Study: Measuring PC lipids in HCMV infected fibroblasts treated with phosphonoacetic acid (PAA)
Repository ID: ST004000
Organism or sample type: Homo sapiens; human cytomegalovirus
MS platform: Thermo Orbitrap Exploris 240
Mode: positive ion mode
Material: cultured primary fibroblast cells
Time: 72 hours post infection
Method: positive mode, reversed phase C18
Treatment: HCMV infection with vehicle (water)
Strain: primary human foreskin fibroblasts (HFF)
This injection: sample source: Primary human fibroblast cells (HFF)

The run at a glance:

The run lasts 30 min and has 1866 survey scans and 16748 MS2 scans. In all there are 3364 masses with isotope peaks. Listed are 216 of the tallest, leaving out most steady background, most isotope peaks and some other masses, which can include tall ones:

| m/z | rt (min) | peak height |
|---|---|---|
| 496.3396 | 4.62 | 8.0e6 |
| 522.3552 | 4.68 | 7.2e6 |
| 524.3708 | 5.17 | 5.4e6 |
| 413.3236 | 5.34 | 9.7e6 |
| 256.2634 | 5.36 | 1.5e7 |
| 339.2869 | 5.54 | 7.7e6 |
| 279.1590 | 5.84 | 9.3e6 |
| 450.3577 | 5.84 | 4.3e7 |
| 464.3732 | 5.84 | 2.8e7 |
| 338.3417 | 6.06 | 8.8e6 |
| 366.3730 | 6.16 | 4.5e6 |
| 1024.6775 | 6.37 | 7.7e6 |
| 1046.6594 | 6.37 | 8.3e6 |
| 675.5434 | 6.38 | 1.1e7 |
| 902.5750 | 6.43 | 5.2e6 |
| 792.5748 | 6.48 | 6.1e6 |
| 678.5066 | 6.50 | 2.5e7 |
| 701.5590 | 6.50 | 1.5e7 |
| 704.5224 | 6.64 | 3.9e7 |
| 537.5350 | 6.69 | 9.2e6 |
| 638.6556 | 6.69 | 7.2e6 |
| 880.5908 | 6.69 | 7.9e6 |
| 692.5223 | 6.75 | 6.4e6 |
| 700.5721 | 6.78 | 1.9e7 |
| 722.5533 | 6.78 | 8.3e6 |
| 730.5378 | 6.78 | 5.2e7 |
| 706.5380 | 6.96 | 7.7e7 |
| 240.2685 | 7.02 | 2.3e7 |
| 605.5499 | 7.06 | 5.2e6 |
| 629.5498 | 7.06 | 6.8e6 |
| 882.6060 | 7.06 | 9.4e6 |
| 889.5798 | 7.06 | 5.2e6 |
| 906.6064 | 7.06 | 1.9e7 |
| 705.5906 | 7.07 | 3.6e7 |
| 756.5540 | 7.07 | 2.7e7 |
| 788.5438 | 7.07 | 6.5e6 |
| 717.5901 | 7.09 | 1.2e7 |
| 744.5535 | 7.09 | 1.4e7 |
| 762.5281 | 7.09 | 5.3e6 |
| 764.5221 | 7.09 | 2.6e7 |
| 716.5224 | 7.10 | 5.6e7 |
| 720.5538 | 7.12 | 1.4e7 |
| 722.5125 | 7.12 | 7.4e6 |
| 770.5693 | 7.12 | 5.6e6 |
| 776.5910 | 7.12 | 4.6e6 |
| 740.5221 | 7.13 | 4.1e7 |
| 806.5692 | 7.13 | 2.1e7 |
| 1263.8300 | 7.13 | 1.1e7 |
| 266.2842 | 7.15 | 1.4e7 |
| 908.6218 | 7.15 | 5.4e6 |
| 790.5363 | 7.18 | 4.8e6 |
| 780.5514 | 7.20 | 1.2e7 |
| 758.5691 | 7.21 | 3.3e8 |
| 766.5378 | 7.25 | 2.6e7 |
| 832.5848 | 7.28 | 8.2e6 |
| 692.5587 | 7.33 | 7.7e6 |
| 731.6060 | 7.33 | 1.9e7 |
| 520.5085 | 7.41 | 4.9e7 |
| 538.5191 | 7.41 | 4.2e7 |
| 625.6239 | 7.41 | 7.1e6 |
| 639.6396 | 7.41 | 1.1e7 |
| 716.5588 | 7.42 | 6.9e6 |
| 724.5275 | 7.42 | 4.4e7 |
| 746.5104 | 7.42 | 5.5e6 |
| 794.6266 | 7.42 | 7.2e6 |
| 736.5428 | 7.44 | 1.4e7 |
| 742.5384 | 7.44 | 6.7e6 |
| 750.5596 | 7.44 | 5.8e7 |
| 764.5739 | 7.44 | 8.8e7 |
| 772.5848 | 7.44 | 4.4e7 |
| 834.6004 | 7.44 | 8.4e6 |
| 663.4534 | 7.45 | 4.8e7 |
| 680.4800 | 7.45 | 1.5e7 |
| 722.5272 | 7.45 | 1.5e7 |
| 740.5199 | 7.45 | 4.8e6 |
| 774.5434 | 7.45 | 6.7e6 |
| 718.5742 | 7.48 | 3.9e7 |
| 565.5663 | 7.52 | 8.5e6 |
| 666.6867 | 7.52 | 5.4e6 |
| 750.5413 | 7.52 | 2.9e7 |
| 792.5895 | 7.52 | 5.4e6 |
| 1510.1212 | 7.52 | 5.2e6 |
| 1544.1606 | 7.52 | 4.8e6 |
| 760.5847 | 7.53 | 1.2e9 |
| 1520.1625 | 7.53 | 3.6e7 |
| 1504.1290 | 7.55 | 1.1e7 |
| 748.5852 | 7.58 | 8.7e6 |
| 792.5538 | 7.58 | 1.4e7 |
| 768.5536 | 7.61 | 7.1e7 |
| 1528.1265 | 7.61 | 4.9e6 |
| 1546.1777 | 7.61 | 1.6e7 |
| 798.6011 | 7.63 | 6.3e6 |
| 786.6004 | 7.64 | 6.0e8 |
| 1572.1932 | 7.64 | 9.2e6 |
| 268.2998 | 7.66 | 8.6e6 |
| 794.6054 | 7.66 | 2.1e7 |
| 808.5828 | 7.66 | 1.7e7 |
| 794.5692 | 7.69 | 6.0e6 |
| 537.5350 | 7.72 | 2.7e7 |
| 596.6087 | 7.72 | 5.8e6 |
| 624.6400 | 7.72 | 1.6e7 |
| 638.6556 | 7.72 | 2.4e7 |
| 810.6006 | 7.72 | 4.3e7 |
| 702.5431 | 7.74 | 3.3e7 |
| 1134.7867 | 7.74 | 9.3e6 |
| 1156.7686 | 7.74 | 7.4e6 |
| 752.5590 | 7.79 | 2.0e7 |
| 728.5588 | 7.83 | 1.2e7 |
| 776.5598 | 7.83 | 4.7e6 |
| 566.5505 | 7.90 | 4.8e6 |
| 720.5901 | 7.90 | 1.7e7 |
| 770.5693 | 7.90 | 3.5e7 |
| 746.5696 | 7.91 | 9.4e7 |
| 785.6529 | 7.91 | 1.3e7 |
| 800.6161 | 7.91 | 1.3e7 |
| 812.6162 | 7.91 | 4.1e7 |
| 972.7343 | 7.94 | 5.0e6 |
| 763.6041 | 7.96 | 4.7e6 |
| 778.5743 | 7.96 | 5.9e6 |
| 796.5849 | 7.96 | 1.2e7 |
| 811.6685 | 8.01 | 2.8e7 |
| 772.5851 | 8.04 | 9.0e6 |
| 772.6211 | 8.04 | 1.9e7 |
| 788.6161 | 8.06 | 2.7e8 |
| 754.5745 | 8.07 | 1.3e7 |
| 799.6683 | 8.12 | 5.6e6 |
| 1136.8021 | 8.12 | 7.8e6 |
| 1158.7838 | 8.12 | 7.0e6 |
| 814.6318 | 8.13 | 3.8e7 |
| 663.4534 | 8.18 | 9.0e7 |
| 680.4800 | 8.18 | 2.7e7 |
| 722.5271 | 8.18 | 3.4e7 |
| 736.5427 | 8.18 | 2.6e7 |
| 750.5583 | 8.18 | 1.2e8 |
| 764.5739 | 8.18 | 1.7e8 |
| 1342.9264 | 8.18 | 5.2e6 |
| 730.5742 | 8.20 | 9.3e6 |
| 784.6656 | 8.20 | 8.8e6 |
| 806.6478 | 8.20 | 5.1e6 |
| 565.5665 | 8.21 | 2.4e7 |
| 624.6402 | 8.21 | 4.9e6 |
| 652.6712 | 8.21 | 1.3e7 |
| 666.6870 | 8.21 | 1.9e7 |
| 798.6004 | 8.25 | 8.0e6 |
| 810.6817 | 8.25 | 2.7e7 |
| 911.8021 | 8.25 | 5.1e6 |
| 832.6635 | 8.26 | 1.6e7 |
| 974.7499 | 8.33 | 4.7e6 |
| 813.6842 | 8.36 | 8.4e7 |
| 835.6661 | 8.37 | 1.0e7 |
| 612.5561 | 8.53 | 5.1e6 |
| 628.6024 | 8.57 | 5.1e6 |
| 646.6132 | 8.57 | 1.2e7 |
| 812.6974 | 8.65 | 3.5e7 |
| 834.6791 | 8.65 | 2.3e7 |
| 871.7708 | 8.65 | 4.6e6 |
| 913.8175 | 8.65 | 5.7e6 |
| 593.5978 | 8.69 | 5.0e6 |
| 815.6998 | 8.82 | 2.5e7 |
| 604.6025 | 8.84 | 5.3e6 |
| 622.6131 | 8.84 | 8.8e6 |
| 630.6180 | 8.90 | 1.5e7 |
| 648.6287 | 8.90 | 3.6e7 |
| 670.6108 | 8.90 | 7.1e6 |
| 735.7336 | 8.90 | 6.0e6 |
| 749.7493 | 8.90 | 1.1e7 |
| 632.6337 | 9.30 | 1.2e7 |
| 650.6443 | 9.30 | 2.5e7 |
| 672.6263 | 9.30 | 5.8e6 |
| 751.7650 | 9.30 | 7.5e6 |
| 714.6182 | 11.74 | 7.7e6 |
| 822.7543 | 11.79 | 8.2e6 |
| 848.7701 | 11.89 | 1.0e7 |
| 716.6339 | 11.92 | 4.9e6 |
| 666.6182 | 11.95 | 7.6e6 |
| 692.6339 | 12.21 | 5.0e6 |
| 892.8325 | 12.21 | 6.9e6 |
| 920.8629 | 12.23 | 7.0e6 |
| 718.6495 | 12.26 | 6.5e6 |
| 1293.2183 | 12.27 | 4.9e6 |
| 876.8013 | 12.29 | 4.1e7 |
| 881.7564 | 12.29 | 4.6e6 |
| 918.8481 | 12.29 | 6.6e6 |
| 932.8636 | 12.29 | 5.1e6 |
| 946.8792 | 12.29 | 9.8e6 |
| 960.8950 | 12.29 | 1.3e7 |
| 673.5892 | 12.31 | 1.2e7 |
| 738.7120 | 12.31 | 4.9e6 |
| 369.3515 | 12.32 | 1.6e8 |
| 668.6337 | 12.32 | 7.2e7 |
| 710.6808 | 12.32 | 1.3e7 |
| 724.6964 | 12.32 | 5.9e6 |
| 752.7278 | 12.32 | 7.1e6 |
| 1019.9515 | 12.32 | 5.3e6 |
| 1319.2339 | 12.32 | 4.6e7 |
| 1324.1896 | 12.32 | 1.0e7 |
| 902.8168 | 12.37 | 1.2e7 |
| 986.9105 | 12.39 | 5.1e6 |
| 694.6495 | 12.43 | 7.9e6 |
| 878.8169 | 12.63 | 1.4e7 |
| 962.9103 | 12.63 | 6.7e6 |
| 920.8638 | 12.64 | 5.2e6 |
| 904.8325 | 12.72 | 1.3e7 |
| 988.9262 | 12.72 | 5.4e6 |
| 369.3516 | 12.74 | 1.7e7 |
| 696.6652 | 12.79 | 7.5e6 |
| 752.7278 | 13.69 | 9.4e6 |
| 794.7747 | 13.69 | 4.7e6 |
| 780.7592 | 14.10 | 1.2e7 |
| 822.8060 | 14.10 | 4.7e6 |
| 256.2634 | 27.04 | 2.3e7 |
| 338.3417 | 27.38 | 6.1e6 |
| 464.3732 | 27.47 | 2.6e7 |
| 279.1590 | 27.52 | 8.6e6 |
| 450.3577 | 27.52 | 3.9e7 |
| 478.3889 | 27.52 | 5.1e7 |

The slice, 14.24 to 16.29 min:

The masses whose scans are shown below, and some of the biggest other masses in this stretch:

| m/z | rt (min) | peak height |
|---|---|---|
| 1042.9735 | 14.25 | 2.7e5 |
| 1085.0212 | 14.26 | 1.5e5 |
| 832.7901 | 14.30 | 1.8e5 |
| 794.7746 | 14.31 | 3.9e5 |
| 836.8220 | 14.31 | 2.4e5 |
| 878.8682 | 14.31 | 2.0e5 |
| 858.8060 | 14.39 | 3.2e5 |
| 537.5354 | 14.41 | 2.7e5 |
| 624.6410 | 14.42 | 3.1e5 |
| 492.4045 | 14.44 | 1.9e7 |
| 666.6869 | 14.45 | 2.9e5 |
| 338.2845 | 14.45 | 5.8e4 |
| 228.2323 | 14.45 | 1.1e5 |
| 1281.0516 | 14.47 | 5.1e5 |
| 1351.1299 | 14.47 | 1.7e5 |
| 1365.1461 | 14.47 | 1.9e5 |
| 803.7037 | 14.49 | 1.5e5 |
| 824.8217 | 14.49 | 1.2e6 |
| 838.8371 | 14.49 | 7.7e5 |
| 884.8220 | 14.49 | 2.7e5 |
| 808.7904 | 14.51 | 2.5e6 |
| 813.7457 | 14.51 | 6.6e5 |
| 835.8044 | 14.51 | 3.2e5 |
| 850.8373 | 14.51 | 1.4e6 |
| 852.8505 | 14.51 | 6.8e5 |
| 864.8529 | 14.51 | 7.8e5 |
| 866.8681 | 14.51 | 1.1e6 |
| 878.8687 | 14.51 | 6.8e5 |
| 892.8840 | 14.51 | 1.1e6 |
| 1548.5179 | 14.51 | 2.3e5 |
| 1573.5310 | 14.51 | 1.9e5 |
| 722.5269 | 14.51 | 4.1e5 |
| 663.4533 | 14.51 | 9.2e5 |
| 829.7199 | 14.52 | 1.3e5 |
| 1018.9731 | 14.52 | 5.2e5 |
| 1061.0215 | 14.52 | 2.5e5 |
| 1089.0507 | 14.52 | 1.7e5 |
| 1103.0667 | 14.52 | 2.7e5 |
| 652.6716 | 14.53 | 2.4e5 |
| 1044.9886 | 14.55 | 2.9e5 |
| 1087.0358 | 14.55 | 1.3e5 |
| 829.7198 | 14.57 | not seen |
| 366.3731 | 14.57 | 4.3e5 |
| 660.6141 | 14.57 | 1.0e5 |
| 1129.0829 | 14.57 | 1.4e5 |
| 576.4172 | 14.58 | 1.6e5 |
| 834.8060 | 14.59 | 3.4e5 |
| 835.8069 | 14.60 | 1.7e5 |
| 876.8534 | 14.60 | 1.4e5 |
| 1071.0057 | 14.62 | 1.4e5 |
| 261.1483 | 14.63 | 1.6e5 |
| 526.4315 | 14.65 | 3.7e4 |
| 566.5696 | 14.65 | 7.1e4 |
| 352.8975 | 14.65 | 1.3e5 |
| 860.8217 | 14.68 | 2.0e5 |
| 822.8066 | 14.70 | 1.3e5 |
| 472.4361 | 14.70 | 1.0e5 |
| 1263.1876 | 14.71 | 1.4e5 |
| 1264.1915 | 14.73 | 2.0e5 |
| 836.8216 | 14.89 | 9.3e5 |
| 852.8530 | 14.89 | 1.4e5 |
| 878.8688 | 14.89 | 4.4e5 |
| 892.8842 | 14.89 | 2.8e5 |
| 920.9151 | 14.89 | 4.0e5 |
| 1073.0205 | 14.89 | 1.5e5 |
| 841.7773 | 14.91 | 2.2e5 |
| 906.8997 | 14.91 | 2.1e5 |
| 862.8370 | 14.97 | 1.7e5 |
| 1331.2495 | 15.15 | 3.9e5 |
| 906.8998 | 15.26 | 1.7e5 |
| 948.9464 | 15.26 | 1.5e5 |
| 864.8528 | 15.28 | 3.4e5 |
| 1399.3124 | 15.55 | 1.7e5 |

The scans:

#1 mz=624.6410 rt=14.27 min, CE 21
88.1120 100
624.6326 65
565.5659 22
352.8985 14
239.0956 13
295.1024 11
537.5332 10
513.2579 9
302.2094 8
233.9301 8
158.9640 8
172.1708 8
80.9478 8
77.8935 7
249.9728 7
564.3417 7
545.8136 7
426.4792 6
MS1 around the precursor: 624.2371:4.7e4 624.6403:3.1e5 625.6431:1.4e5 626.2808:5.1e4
Ranked ion formulas (unconfirmed): C39H82N3O2+ 0.08.

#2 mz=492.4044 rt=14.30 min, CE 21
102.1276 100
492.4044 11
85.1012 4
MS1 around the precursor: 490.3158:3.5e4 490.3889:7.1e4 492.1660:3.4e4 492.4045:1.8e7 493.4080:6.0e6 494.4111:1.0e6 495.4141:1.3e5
Best ion formula, uncertain: C30H54NO4+. This scan alone may not settle the call. (p = 0.80).
Assigned peaks: m/z 492.4044 C30H54NO4+ precursor | m/z 85.1012 C6H13+

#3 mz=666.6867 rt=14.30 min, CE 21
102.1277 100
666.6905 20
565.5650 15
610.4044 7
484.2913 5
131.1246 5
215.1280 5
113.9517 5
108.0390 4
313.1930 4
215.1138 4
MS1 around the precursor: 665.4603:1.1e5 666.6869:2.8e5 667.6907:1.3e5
Ranked ion formulas (unconfirmed): C42H88N3O2+ 0.21.

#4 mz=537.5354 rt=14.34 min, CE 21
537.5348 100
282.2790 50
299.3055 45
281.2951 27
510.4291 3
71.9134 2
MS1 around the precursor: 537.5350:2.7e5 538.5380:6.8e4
[M+H]+ of C34H68N2O2; a weak lead is N-[2-(hexadecanoylamino)ethyl]hexadecanamide, CCCCCCCCCCCCCCCC(=O)NCCNC(=O)CCCCCCCCCCCCCCC or something close to it. (p = 0.51). Class: Fatty Acyls.
Assigned peaks: m/z 537.5348 C34H69N2O2+ precursor | m/z 299.3055 C18H39N2O+ | m/z 282.2790 C18H36NO+ | m/z 281.2951 C18H37N2+
Chance of each structure for C34H68N2O2 [M+H]+: N-[2-(hexadecanoylamino)ethyl]hexadecanamide, CCCCCCCCCCCCCCCC(=O)NCCNC(=O)CCCCCCCCCCCCCCC 40% | none of these 60%

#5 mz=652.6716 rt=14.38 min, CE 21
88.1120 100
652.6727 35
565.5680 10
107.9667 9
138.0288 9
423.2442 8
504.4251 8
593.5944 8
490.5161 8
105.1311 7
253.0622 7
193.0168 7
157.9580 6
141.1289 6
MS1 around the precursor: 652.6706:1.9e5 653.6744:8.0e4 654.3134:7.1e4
Ranked ion formulas (unconfirmed): C41H86N3O2+ 0.18.

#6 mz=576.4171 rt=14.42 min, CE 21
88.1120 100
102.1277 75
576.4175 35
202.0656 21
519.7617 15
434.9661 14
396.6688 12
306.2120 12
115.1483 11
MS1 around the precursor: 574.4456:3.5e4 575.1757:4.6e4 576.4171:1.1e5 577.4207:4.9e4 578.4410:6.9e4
Not annotated.

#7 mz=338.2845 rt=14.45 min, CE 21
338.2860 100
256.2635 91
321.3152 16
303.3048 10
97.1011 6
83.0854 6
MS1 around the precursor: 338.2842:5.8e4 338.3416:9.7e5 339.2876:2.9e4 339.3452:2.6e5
No annotation. The spectrum may be mixed.

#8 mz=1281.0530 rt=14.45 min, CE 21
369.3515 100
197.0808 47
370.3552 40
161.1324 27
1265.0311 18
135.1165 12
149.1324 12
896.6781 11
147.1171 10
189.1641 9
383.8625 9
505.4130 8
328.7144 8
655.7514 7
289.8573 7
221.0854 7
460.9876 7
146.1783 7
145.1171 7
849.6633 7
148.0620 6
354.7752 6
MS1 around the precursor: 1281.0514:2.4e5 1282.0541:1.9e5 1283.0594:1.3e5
No annotation.

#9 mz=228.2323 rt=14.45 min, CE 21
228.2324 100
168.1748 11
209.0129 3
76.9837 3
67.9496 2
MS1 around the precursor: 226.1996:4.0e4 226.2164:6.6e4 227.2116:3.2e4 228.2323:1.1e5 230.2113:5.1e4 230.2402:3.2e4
Best ion formula, uncertain: C14H30NO+. (p = 0.83).
Assigned peaks: m/z 228.2324 C14H30NO+ precursor | m/z 168.1748 C11H22N+

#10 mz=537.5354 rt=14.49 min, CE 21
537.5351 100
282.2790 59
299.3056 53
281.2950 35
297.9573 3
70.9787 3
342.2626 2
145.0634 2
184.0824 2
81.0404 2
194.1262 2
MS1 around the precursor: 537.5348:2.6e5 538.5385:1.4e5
[M+H]+ of C34H68N2O2; probably N-[2-(hexadecanoylamino)ethyl]hexadecanamide, CCCCCCCCCCCCCCCC(=O)NCCNC(=O)CCCCCCCCCCCCCCC or a near isomer. (p = 0.71). Class: Fatty Acyls.
Assigned peaks: m/z 537.5351 C34H69N2O2+ precursor | m/z 299.3056 C18H39N2O+ | m/z 282.2790 C18H36NO+ | m/z 281.2950 C18H37N2+

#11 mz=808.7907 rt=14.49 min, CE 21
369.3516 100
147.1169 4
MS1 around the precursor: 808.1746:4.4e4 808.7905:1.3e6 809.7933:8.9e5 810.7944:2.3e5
A weak lead: CE 28:1, C55H98O2, [M+NH4]+. (p = 0.63).
Assigned peaks: m/z 369.3516 C27H45+ | m/z 147.1169 C11H15+

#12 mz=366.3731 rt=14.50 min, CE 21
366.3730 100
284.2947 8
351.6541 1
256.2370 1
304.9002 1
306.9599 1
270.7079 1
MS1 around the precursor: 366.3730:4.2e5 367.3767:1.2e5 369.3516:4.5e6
Best ion formula, uncertain: C24H48NO+. (p = 0.74).
Assigned peaks: m/z 366.3730 C24H48NO+ precursor | m/z 284.2947 C18H38NO+
Chance of each structure for C24H47NO [M+H]+: N-cyclohexyloctadecanamide, CCCCCCCCCCCCCCCCCC(=O)NC1CCCCC1 12% | none of these 88%

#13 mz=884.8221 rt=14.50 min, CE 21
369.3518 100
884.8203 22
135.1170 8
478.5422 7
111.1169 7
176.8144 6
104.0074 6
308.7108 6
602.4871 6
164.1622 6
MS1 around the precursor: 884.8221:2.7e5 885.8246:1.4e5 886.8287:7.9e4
A weak lead: CE 34:5, C61H102O2, [M+NH4]+. (p = 0.57).
Assigned peaks: m/z 884.8203 C61H106NO2+ precursor | m/z 369.3518 C27H45+ | m/z 135.1170 C10H15+ | m/z 111.1169 C8H15+

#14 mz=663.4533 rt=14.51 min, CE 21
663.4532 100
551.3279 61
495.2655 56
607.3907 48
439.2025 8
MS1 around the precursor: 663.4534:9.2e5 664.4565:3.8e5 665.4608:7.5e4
Likely Tris(2,4-di-tert-butylphenyl)phosphate, CC(C)(C)c1ccc(OP(=O)(Oc2ccc(C(C)(C)C)cc2C(C)(C)C)Oc2ccc(C(C)(C)C)cc2C(C)(C)C)c(C(C)(C)C)c1 (C42H63O4P, [M+H]+). (p = 0.81). Class: Organic phosphoric acids and derivatives.
Assigned peaks: m/z 663.4532 C42H64O4P+ precursor | m/z 607.3907 C38H56O4P+ | m/z 551.3279 C34H48O4P+ | m/z 495.2655 C30H40O4P+ | m/z 439.2025 C26H32O4P+
Chance of each structure for C42H63O4P [M+H]+: Tris(2,4-di-tert-butylphenyl)phosphate, CC(C)(C)c1ccc(OP(=O)(Oc2ccc(C(C)(C)C)cc2C(C)(C)C)Oc2ccc(C(C)(C)C)cc2C(C)(C)C)c(C(C)(C)C)c1 81% | none of these 19%

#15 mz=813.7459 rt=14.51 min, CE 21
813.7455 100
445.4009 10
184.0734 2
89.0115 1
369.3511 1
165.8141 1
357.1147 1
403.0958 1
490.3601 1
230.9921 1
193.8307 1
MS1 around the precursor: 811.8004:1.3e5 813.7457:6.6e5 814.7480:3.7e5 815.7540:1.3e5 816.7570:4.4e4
Comes out with scan 11, and the two masses fit one molecule, C55H98O2, as [M+NH4]+ there and [M+Na]+ here. A weak lead: CE 28:1, C55H98O2, [M+Na]+. Another ion of the same compound would help confirm this. (p = 0.60).
Assigned peaks: m/z 813.7455 C55H98NaO2+ precursor | m/z 445.4009 C28H54NaO2+ | m/z 369.3511 C27H45+

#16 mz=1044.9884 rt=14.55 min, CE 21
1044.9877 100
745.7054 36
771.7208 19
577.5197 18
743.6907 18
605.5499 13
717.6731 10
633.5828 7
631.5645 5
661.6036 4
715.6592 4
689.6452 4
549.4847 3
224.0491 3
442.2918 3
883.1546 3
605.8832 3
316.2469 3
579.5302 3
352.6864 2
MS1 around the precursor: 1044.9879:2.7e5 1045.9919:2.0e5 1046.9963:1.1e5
Best ion formula, uncertain: C67H130NO6+.
Assigned peaks: m/z 1044.9877 C67H130NO6+ precursor | m/z 771.7208 C51H95O4+ | m/z 745.7054 C49H93O4+ | m/z 743.6907 C49H91O4+ | m/z 715.6592 C47H87O4+ | m/z 689.6452 C45H85O4+ | m/z 633.5828 C41H77O4+ | m/z 631.5645 C41H75O4+ | m/z 605.5499 C39H73O4+ | m/z 577.5197 C37H69O4+

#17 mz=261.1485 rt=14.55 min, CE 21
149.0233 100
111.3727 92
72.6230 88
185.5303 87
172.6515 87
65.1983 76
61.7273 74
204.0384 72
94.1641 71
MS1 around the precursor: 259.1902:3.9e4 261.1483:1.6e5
Best ion formula, uncertain: C16H21O3+. This scan alone may not settle the call.

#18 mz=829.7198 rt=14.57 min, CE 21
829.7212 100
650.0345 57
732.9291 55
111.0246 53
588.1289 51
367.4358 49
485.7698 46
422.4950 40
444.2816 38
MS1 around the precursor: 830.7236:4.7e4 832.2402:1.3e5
Best ion formula, uncertain: C55H98KO2+. Another ion of the same compound would help confirm this. Some main peaks are unassigned, so the spectrum may be mixed.

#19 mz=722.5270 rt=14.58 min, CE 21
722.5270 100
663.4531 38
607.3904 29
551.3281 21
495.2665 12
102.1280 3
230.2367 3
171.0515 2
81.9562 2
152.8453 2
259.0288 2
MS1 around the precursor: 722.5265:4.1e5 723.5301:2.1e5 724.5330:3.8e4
Mass differences fit C3H9N to 663.4531.

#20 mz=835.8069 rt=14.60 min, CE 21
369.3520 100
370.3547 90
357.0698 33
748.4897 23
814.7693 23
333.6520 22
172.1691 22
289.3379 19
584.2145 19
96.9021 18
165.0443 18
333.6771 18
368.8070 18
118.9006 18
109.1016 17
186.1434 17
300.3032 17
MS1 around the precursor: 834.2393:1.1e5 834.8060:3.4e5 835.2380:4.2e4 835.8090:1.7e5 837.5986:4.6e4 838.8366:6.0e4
Unassigned.

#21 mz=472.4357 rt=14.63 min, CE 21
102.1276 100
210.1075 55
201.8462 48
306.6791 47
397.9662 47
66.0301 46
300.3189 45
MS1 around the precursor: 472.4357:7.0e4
Best ion formula, uncertain: C28H58NO4+. This scan alone may not settle the call. Some main peaks are unassigned, so the spectrum may be mixed.

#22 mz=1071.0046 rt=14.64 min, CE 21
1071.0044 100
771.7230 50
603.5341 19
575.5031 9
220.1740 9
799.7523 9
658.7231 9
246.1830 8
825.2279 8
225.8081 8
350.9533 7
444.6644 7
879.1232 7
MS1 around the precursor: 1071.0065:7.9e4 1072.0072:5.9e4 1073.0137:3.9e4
Best ion formula, uncertain: C69H132NO6+.
Assigned peaks: m/z 1071.0044 C69H132NO6+ precursor | m/z 799.7523 C53H99O4+ | m/z 771.7230 C51H95O4+ | m/z 658.7231 C46H92N+ | m/z 603.5341 C39H71O4+

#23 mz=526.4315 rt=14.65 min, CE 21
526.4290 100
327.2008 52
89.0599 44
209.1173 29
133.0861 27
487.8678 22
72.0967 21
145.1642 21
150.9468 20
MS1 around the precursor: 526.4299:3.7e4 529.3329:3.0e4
Best ion formula, uncertain: C27H60NO8+. This spectrum alone may not be enough to confirm it. (p = 0.79).
Assigned peaks: m/z 526.4290 C27H60NO8+ precursor | m/z 327.2008 C14H31O8+ | m/z 209.1173 C12H17O3+
Chance of each structure for C27H56O8 [M+NH4]+: CCCCCCCCCCCCCOCCOCCOCCOCCOCCOCCOCCO 19% | CCCCCCCCCCCC(C)OCCOCCOCCOCCOCCOCCOCCO (in silico) 5% | none of these 76%

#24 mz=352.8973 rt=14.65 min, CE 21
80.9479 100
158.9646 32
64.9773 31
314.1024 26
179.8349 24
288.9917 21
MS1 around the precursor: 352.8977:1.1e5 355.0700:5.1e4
Likely salt cluster ion: C4O4ClF6Na4+. (p = 0.96)

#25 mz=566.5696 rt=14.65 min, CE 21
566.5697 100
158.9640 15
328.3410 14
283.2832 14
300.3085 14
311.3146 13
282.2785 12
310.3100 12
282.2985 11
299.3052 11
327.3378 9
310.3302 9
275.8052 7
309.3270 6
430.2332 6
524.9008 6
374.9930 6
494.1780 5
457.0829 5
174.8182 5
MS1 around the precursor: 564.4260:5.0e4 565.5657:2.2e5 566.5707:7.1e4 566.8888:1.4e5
The ion is C36H73N2O2+. What was isolated is the M+1 isotope of that ion. The spectrum may be mixed.

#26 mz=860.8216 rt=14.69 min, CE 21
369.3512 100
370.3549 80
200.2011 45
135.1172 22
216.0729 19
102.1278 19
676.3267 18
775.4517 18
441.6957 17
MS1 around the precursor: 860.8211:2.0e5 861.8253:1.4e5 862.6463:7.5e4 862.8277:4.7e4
Not annotated.

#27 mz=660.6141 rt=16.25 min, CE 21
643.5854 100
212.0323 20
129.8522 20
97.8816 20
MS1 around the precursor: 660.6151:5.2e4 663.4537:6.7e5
Reads as inorganic or metal-containing ion. (p = 0.65)

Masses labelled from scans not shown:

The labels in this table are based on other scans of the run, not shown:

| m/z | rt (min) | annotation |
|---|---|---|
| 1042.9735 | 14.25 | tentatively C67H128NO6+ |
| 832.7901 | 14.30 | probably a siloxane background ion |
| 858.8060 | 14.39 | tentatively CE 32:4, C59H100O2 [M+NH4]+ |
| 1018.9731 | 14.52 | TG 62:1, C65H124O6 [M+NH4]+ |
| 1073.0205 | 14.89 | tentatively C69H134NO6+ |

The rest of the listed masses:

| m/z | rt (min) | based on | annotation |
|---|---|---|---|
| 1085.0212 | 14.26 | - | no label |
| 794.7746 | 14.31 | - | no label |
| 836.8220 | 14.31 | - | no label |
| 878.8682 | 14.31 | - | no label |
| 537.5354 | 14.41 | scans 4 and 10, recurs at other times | likely N-[2-(hexadecanoylamino)ethyl]hexadecanamide or an isomer, C34H68N2O2 [M+H]+, usually a lab contaminant (perhaps background, or a peak's tail) |
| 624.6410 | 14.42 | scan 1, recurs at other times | no label (perhaps background, or a peak's tail) |
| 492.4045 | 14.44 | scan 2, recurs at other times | tentatively C30H54NO4+ (perhaps background, or a peak's tail) |
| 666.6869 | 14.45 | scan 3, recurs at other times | no label (perhaps background, or a peak's tail) |
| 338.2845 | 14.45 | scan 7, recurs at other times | no label (perhaps background, or a peak's tail) |
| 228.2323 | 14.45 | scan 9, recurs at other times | tentatively C14H30NO+ (perhaps background, or a peak's tail) |
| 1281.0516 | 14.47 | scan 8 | no label |
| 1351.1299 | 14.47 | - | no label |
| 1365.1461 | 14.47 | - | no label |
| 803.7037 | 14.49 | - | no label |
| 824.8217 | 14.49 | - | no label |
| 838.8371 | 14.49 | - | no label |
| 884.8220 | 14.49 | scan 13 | tentatively CE 34:5, C61H102O2 [M+NH4]+ |
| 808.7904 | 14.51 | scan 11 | tentatively CE 28:1, C55H98O2 [M+NH4]+ |
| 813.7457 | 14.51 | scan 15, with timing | probably [M+Na]+ of the molecule that gives 808.7904 (tentatively CE 28:1) |
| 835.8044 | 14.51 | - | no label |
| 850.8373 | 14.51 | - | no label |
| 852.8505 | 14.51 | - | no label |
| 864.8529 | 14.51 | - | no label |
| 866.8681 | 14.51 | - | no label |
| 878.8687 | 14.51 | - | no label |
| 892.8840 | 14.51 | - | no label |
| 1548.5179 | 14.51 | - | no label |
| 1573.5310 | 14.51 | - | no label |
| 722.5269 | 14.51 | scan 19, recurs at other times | no label (perhaps background, or a peak's tail) |
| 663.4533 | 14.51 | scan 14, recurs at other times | likely Tris(2,4-di-tert-butylphenyl)phosphate, C42H63O4P [M+H]+, usually a lab contaminant (perhaps background, or a peak's tail) |
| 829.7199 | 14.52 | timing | probably [M+K]+ of the molecule that gives 808.7904 (tentatively CE 28:1) |
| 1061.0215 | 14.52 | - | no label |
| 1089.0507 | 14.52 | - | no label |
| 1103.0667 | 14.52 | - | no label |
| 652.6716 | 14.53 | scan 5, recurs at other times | no label (perhaps background, or a peak's tail) |
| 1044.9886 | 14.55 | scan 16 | tentatively C67H130NO6+ |
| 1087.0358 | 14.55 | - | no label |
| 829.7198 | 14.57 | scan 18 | tentatively C55H98KO2+ (the spectrum may be mixed) (not in the survey scan, so doubtful) |
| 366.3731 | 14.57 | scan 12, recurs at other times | tentatively C24H48NO+ (perhaps background, or a peak's tail) |
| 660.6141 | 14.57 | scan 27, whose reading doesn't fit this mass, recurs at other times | no label (perhaps background, or a peak's tail) |
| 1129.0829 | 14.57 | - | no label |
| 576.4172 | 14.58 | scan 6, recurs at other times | no label (perhaps background, or a peak's tail) |
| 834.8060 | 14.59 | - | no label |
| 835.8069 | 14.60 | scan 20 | no label |
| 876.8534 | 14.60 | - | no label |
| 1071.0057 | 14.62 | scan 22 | tentatively C69H132NO6+ |
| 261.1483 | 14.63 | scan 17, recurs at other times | tentatively C16H21O3+ (perhaps background, or a peak's tail) |
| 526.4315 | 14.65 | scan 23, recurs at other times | tentatively C27H60NO8+ (perhaps background, or a peak's tail) |
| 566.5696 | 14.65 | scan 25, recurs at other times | perhaps an isotope peak of C36H73N2O2+ (perhaps background, or a peak's tail) |
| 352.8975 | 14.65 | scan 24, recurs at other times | probably a salt cluster ion (perhaps background, or a peak's tail) |
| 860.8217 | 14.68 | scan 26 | no label |
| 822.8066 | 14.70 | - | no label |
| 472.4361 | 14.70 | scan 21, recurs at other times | tentatively C28H58NO4+ (the spectrum may be mixed) (perhaps background, or a peak's tail) |
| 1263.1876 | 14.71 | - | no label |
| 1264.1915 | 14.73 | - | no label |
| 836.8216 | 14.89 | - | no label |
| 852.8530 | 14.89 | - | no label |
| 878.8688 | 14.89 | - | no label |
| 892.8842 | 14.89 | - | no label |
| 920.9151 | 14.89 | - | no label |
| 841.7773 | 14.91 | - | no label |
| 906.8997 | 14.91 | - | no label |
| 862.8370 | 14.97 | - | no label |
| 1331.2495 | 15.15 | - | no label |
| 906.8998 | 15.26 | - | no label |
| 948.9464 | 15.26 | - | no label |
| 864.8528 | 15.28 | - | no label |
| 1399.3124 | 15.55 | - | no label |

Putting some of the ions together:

- At 14.51 min, 3 masses probably come from one molecule, tentatively CE 28:1 (C55H98O2): 808.7904 [M+NH4]+, 813.7457 [M+Na]+ and 829.7199 [M+K]+.